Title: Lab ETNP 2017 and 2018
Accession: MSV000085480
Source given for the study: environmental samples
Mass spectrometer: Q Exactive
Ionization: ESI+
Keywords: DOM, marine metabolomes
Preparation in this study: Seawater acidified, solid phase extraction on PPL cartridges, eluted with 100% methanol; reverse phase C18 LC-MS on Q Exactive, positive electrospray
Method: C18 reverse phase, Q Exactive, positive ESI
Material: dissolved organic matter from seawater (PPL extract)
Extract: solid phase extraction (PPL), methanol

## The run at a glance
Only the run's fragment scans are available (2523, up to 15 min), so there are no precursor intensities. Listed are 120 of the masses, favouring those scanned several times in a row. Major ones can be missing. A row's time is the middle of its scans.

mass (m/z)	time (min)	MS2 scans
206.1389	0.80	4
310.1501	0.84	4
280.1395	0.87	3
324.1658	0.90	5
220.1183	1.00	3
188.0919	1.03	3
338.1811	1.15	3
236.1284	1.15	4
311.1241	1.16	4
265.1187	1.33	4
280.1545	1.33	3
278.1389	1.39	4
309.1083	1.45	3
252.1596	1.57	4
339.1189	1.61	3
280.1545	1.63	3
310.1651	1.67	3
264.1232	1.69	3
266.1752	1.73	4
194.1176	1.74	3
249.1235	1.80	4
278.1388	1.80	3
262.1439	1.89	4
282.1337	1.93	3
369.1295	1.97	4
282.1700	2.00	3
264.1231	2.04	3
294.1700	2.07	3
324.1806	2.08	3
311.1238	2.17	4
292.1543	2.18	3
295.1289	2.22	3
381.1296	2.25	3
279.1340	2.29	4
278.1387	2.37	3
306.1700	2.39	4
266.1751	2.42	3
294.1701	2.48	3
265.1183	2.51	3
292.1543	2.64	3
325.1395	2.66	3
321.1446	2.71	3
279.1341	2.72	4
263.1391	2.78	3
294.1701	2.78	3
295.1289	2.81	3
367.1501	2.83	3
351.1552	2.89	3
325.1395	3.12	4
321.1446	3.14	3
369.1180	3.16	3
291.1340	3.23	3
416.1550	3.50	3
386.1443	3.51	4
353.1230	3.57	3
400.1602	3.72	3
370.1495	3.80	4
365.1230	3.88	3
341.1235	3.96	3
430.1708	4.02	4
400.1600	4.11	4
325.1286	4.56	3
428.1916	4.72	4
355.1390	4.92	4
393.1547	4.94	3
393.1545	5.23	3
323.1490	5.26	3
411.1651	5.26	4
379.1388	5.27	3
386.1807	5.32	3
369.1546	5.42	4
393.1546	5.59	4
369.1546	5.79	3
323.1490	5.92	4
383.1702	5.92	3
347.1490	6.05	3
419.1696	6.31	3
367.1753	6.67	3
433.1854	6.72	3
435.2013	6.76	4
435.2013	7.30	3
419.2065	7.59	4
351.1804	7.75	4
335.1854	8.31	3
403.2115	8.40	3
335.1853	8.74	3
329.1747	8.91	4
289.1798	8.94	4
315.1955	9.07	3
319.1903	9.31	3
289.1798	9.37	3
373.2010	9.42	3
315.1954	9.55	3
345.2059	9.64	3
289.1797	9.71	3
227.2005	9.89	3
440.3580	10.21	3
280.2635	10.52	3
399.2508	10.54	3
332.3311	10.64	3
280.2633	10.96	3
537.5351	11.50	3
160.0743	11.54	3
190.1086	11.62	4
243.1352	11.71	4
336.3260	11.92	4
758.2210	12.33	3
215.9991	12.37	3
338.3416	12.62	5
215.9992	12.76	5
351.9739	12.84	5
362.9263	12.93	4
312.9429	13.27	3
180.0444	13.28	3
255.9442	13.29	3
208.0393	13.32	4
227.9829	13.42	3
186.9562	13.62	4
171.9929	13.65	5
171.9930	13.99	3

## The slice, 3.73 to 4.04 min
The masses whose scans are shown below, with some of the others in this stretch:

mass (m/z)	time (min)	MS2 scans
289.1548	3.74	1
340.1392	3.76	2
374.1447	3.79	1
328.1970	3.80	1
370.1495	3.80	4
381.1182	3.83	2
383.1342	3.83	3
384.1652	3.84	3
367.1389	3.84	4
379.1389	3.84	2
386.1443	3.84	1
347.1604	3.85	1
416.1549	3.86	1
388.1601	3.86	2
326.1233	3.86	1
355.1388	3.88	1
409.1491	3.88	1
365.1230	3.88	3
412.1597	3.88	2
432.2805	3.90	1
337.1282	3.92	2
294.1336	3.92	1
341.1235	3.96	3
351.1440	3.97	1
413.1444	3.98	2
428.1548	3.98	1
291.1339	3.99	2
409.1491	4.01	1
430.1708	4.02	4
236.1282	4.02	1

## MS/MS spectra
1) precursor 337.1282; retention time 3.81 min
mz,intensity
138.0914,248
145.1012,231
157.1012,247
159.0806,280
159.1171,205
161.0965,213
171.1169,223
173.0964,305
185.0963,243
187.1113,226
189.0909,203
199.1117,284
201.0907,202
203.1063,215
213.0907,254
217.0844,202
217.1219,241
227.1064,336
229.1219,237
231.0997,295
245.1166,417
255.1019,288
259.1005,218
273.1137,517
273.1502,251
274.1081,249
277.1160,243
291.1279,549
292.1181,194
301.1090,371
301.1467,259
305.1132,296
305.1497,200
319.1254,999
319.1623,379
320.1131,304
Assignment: Mass differences fit C6H8O6 to 161.0965. By mass alone: 171.1169 C13H15+, 159.1171 C12H15+, 157.1012 C12H13+, 145.1012 C11H13+, 138.0914 C8H12NO+.

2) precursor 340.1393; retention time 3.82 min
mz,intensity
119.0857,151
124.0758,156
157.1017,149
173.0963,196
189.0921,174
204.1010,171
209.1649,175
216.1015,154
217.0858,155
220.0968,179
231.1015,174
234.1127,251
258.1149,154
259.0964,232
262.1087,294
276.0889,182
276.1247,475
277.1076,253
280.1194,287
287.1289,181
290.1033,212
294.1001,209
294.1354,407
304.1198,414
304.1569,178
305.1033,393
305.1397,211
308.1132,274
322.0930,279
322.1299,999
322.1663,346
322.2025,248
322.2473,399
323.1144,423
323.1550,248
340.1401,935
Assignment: Composition C16H22NO7+; not identified further.

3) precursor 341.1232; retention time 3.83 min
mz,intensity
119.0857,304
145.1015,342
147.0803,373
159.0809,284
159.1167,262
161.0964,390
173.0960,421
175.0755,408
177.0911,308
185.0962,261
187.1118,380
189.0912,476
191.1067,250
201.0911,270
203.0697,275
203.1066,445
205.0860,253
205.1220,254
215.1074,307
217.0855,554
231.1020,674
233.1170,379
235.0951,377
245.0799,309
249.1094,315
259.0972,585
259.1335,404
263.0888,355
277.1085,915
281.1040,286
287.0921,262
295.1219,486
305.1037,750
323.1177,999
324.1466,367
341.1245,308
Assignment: Likely formula C16H20O8 ([M+H]+, ion C16H21O8+).
Peaks: 341.1245 = C16H21O8+ precursor; 287.0921 = C16H15O5+ loss of 3 H2O; 259.0972 = C15H15O4+; 233.1170 = C14H17O3+ loss of C2H4O5; 231.1020 = C14H15O3+ loss of C2H6O5; 217.0855 = C13H13O3+ loss of C3H8O5; 215.1074 = C14H15O2+ loss of C2H6O6; 205.1220 = C13H17O2+ loss of C3H4O6; 205.0860 = C12H13O3+ loss of C4H8O5; 203.1066 = C13H15O2+ loss of C3H6O6; 203.0697 = C12H11O3+ loss of C4H10O5; 201.0911 = C13H13O2+ loss of C3H8O6; 191.1067 = C12H15O2+ loss of C4H6O6; 189.0912 = C12H13O2+ loss of C4H8O6; 187.1118 = C13H15O+ loss of C3H6O7; 185.0962 = C13H13O+ loss of C3H8O7; 177.0911 = C11H13O2+ loss of C5H8O6; 175.0755 = C11H11O2+ loss of C5H10O6; 173.0960 = C12H13O+ loss of C4H8O7; 161.0964 = C11H13O+ loss of C5H8O7; 159.1167 = C12H15+ loss of C4H6O8; 159.0809 = C11H11O+ loss of C5H10O7; 147.0803 = C10H11O+ loss of C6H10O7; 145.1015 = C11H13+ loss of C5H8O8; 119.0857 = C9H11+

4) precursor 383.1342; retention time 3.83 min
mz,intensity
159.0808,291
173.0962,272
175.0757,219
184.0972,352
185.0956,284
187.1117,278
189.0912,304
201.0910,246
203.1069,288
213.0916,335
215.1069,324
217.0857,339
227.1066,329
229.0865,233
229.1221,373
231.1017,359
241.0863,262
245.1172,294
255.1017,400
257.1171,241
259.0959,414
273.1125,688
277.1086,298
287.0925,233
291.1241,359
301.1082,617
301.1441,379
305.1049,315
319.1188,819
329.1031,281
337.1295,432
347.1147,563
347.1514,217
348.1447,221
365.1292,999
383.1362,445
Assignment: Likely formula C18H22O9 ([M+H]+, ion C18H23O9+).
Peaks: 383.1362 = C18H23O9+ precursor; 329.1031 = C18H17O6+ loss of 3 H2O; 301.1082 = C17H17O5+; 287.0925 = C16H15O5+; 273.1125 = C16H17O4+ loss of C2H6O5; 259.0959 = C15H15O4+ loss of C3H8O5; 257.1171 = C16H17O3+ loss of C2H6O6; 255.1017 = C16H15O3+; 245.1172 = C15H17O3+ loss of C3H6O6; 241.0863 = C15H13O3+; 231.1017 = C14H15O3+ loss of C4H8O6; 229.1221 = C15H17O2+ loss of C3H6O7; 229.0865 = C14H13O3+ loss of C4H10O6; 227.1066 = C15H15O2+ loss of C3H8O7; 217.0857 = C13H13O3+ loss of C5H10O6; 215.1069 = C14H15O2+ loss of C4H8O7; 213.0916 = C14H13O2+ loss of C4H10O7; 203.1069 = C13H15O2+ loss of C5H8O7; 201.0910 = C13H13O2+ loss of C5H10O7; 189.0912 = C12H13O2+ loss of C6H10O7; 187.1117 = C13H15O+ loss of C5H8O8; 185.0956 = C13H13O+ loss of C5H10O8; 175.0757 = C11H11O2+; 173.0962 = C12H13O+; 159.0808 = C11H11O+

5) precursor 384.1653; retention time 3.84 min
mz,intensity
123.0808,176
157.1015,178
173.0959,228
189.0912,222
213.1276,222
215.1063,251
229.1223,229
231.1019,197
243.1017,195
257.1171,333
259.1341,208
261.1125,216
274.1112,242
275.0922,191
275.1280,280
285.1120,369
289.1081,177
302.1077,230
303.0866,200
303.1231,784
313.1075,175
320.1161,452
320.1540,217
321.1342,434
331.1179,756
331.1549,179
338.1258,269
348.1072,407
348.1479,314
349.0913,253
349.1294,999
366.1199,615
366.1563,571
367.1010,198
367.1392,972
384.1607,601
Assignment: Mass differences fit NH3 to 367.1392, H2O + NH3 to 349.1294. By mass alone: 157.1015 C12H13+, 123.0808 C8H11O+.

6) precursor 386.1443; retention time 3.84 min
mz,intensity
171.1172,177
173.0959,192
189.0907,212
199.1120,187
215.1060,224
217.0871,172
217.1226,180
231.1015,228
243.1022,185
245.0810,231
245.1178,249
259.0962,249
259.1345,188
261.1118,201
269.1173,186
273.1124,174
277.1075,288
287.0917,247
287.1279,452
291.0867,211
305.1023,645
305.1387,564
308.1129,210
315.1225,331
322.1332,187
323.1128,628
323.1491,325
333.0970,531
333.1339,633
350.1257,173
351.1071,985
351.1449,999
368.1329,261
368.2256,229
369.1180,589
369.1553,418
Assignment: Composition C17H24NO9+; not identified further.
Peaks: 369.1180 = C17H21O9+ loss of NH3; 351.1071 = C17H19O8+ loss of H2O + NH3; 333.0970 = C17H17O7+ loss of 2 H2O + NH3; 323.1128 = C16H19O7+ loss of CH5NO2; 308.1129 = C15H18NO6+ loss of C2H6O3; 305.1023 = C16H17O6+; 291.0867 = C15H15O6+; 287.0917 = C16H15O5+; 277.1075 = C15H17O5+ loss of C2H7NO4; 273.1124 = C16H17O4+; 261.1118 = C15H17O4+ loss of C2H7NO5; 259.0962 = C15H15O4+; 245.1178 = C15H17O3+ loss of C2H7NO6; 245.0810 = C14H13O4+; 243.1022 = C15H15O3+; 231.1015 = C14H15O3+ loss of C3H9NO6; 217.1226 = C14H17O2+ loss of C3H7NO7; 215.1060 = C14H15O2+ loss of C3H9NO7; 199.1120 = C14H15O+ loss of C3H9NO8; 189.0907 = C12H13O2+ loss of C5H11NO7; 173.0959 = C12H13O+; 171.1172 = C13H15+

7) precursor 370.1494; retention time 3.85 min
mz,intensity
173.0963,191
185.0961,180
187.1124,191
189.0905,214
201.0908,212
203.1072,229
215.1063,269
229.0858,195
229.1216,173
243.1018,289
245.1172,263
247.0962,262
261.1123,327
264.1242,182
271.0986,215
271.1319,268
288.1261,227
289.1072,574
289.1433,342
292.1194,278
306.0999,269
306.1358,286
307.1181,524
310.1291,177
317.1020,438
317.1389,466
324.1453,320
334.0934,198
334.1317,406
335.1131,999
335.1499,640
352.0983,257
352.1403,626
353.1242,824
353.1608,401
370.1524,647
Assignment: Mass differences fit NH3 to 353.1242, H2O + NH3 to 335.1131, CH2O2 to 324.1453, C2H4O2 to 310.1291.

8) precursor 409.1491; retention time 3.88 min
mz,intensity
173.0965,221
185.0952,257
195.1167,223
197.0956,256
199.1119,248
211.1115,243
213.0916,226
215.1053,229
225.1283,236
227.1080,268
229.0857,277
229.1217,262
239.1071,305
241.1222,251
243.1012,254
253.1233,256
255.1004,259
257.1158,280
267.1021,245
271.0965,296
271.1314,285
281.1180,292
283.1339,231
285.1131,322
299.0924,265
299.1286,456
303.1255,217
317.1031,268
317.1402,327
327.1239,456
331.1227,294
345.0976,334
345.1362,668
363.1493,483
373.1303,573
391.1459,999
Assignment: Mass differences fit C6H12O6 to 229.0857.

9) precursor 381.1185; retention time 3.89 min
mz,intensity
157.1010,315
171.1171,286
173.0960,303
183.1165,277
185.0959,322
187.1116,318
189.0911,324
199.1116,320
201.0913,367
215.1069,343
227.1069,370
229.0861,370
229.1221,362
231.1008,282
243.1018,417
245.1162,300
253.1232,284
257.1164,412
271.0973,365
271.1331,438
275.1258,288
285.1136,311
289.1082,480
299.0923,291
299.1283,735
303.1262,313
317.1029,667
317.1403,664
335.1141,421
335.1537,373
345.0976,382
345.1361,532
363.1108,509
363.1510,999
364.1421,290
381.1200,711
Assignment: Tentative composition C18H21O9+.
Peaks: 381.1200 = C18H21O9+ precursor; 345.0976 = C18H17O7+ loss of 2 H2O; 317.1029 = C17H17O6+ loss of CH2O2 + H2O; 299.0923 = C17H15O5+; 271.0973 = C16H15O4+ loss of C2H6O5; 257.1164 = C16H17O3+ loss of C2H4O6; 243.1018 = C15H15O3+ loss of C3H6O6; 231.1008 = C14H15O3+ loss of C4H6O6; 229.1221 = C15H17O2+ loss of C3H4O7; 229.0861 = C14H13O3+ loss of C4H8O6; 227.1069 = C15H15O2+ loss of C3H6O7; 215.1069 = C14H15O2+ loss of C4H6O7; 201.0913 = C13H13O2+ loss of C5H8O7; 199.1116 = C14H15O+ loss of C4H6O8; 189.0911 = C12H13O2+ loss of C6H8O7; 187.1116 = C13H15O+ loss of C5H6O8; 185.0959 = C13H13O+ loss of C5H8O8; 183.1165 = C14H15+ loss of C4H6O9; 173.0960 = C12H13O+; 171.1171 = C13H15+; 157.1010 = C12H13+

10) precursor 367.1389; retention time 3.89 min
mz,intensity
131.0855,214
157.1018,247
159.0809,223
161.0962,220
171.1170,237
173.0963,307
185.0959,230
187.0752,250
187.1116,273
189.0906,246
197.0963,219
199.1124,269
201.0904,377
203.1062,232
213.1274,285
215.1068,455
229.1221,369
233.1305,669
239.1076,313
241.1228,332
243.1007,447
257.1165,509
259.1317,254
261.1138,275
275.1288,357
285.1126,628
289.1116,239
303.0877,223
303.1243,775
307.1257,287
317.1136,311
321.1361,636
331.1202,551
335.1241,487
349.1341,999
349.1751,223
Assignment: Likely formula C18H22O8 ([M+H]+, ion C18H23O8+).
Peaks: 285.1126 = C17H17O4+; 275.1288 = C16H19O4+ loss of C2H4O4; 257.1165 = C16H17O3+ loss of C2H6O5; 243.1007 = C15H15O3+ loss of C3H8O5; 241.1228 = C16H17O2+ loss of C2H6O6; 239.1076 = C16H15O2+; 229.1221 = C15H17O2+ loss of C3H6O6; 215.1068 = C14H15O2+ loss of C4H8O6; 213.1274 = C15H17O+ loss of C3H6O7; 203.1062 = C13H15O2+ loss of C5H8O6; 201.0904 = C13H13O2+ loss of C5H10O6; 199.1124 = C14H15O+ loss of C4H8O7; 197.0963 = C14H13O+ loss of C4H10O7; 189.0906 = C12H13O2+ loss of C6H10O6; 187.1116 = C13H15O+ loss of C5H8O7; 187.0752 = C12H11O2+ loss of C6H12O6; 185.0959 = C13H13O+ loss of C5H10O7; 173.0963 = C12H13O+ loss of C6H10O7; 171.1170 = C13H15+ loss of C5H8O8; 161.0962 = C11H13O+; 159.0809 = C11H11O+; 157.1018 = C12H13+; 131.0855 = C10H11+

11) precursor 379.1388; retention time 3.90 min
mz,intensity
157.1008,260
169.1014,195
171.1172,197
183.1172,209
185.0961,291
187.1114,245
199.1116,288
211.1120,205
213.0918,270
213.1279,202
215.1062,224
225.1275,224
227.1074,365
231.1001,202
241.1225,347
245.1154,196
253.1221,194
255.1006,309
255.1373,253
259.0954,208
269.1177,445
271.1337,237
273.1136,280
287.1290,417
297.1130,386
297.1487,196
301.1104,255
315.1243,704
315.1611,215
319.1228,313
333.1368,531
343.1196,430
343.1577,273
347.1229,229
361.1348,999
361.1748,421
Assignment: By mass alone: 171.1172 C13H15+, 169.1014 C13H13+, 157.1008 C12H13+.

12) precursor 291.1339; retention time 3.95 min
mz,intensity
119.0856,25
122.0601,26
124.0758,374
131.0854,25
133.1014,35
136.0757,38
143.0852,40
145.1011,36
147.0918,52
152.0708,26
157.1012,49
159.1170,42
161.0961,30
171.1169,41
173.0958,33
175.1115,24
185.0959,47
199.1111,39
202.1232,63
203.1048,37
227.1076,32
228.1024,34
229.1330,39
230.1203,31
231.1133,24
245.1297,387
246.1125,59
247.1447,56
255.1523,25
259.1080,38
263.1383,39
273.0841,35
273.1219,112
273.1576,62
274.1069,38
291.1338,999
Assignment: Likely formula C15H18N2O4 ([M+H]+, ion C15H19N2O4+).
Peaks: 291.1338 = C15H19N2O4+ precursor; 274.1069 = C15H16NO4+ loss of NH3; 263.1383 = C14H19N2O3+ loss of CO; 259.1080 = C14H15N2O3+ loss of CH4O; 247.1447 = C14H19N2O2+ loss of CO2; 246.1125 = C14H16NO3+ loss of CH3NO; 231.1133 = C13H15N2O2+ loss of C2H4O2; 229.1330 = C14H17N2O+ loss of CH2O3; 228.1024 = C14H14NO2+ loss of CH5NO2; 202.1232 = C13H16NO+ loss of C2H3NO3; 199.1111 = C14H15O+ loss of CH4N2O3; 185.0959 = C13H13O+ loss of C2H6N2O3; 175.1115 = C12H15O+ loss of C3H4N2O3; 173.0958 = C12H13O+ loss of C3H6N2O3; 171.1169 = C13H15+ loss of C2H4N2O4; 161.0961 = C11H13O+ loss of C4H6N2O3; 159.1170 = C12H15+ loss of C3H4N2O4; 157.1012 = C12H13+ loss of C3H6N2O4; 152.0708 = C8H10NO2+ loss of C7H9NO2; 147.0918 = C9H11N2+ loss of C6H8O4; 145.1011 = C11H13+ loss of C4H6N2O4; 143.0852 = C11H11+ loss of C4H8N2O4; 136.0757 = C8H10NO+ loss of C7H9NO3; 133.1014 = C10H13+ loss of C5H6N2O4; 131.0854 = C10H11+ loss of C5H8N2O4; 124.0758 = C7H10NO+ loss of C8H9NO3; 122.0601 = C7H8NO+ loss of C8H11NO3; 119.0856 = C9H11+ loss of C6H8N2O4

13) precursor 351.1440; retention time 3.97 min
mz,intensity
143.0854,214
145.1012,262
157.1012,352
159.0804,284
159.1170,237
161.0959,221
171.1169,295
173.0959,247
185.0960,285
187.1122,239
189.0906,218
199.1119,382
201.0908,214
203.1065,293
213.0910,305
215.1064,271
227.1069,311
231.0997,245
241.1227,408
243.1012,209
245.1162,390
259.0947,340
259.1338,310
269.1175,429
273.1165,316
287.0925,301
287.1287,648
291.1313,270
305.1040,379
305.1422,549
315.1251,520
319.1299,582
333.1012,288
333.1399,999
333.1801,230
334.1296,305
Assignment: Likely calcium adduct ion: CaC13H26N3O4Na+.

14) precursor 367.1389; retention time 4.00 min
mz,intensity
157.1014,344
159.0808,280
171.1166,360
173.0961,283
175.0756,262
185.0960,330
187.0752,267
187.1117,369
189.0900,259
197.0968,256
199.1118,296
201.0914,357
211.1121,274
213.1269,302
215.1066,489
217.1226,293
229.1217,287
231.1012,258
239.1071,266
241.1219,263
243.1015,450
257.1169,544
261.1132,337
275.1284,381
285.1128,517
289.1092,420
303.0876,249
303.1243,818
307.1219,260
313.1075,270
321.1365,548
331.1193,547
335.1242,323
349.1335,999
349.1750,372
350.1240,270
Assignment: Mass differences fit 3 H2O to 313.1075, C6H12O6 to 187.0752. By mass alone: 171.1166 C13H15+, 157.1014 C12H13+.

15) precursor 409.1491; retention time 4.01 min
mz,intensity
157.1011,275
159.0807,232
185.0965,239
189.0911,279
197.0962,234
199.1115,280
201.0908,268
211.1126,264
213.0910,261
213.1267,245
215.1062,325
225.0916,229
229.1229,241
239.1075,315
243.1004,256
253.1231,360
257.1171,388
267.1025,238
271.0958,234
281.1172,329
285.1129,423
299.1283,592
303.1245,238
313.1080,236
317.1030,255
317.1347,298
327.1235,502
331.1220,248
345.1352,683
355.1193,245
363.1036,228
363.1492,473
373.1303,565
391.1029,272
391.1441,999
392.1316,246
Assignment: By mass alone: 157.1011 C12H13+.

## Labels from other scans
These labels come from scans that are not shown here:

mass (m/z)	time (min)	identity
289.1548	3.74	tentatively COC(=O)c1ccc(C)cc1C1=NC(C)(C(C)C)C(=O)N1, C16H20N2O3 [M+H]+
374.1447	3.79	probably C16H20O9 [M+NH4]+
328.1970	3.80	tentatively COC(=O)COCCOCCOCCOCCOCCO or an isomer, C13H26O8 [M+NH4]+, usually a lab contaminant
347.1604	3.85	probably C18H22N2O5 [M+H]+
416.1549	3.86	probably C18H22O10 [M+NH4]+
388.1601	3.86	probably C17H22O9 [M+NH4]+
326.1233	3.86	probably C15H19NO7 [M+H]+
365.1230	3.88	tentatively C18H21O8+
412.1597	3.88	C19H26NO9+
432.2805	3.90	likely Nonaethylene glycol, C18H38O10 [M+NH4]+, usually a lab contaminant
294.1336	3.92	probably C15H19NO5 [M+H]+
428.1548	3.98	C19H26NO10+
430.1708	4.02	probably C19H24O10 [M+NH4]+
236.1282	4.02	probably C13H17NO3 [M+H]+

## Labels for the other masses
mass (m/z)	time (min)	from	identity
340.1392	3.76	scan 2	probably C16H22NO7+
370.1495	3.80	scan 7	no label
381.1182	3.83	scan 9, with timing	probably [M+H-H2O]+ of the molecule that gives 416.1549 (C18H22O10)
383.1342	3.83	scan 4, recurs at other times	probably C18H22O9 [M+H]+ (perhaps background, or a peak's tail)
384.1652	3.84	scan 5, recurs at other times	no label (perhaps background, or a peak's tail)
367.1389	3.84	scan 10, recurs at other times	probably C18H22O8 [M+H]+ (perhaps background, or a peak's tail)
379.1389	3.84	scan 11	no label
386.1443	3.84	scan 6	C17H24NO9+
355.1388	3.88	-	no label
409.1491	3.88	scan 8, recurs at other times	no label (perhaps background, or a peak's tail)
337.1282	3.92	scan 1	no label
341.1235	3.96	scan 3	probably C16H20O8 [M+H]+
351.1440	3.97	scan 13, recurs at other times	probably a calcium adduct ion (perhaps background, or a peak's tail)
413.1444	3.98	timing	probably [M+H]+ of the molecule that gives 430.1708 (C19H24O10)
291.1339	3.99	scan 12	probably C15H18N2O4 [M+H]+
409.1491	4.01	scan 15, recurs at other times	no label (perhaps background, or a peak's tail)

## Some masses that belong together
- At 3.86 min, 2 masses probably come from one molecule, C18H22O10: 416.1549 [M+NH4]+ and 381.1182 [M+H-H2O]+.
- At 4.02 min, 2 masses probably come from one molecule, C19H24O10: 430.1708 [M+NH4]+ and 413.1444 [M+H]+.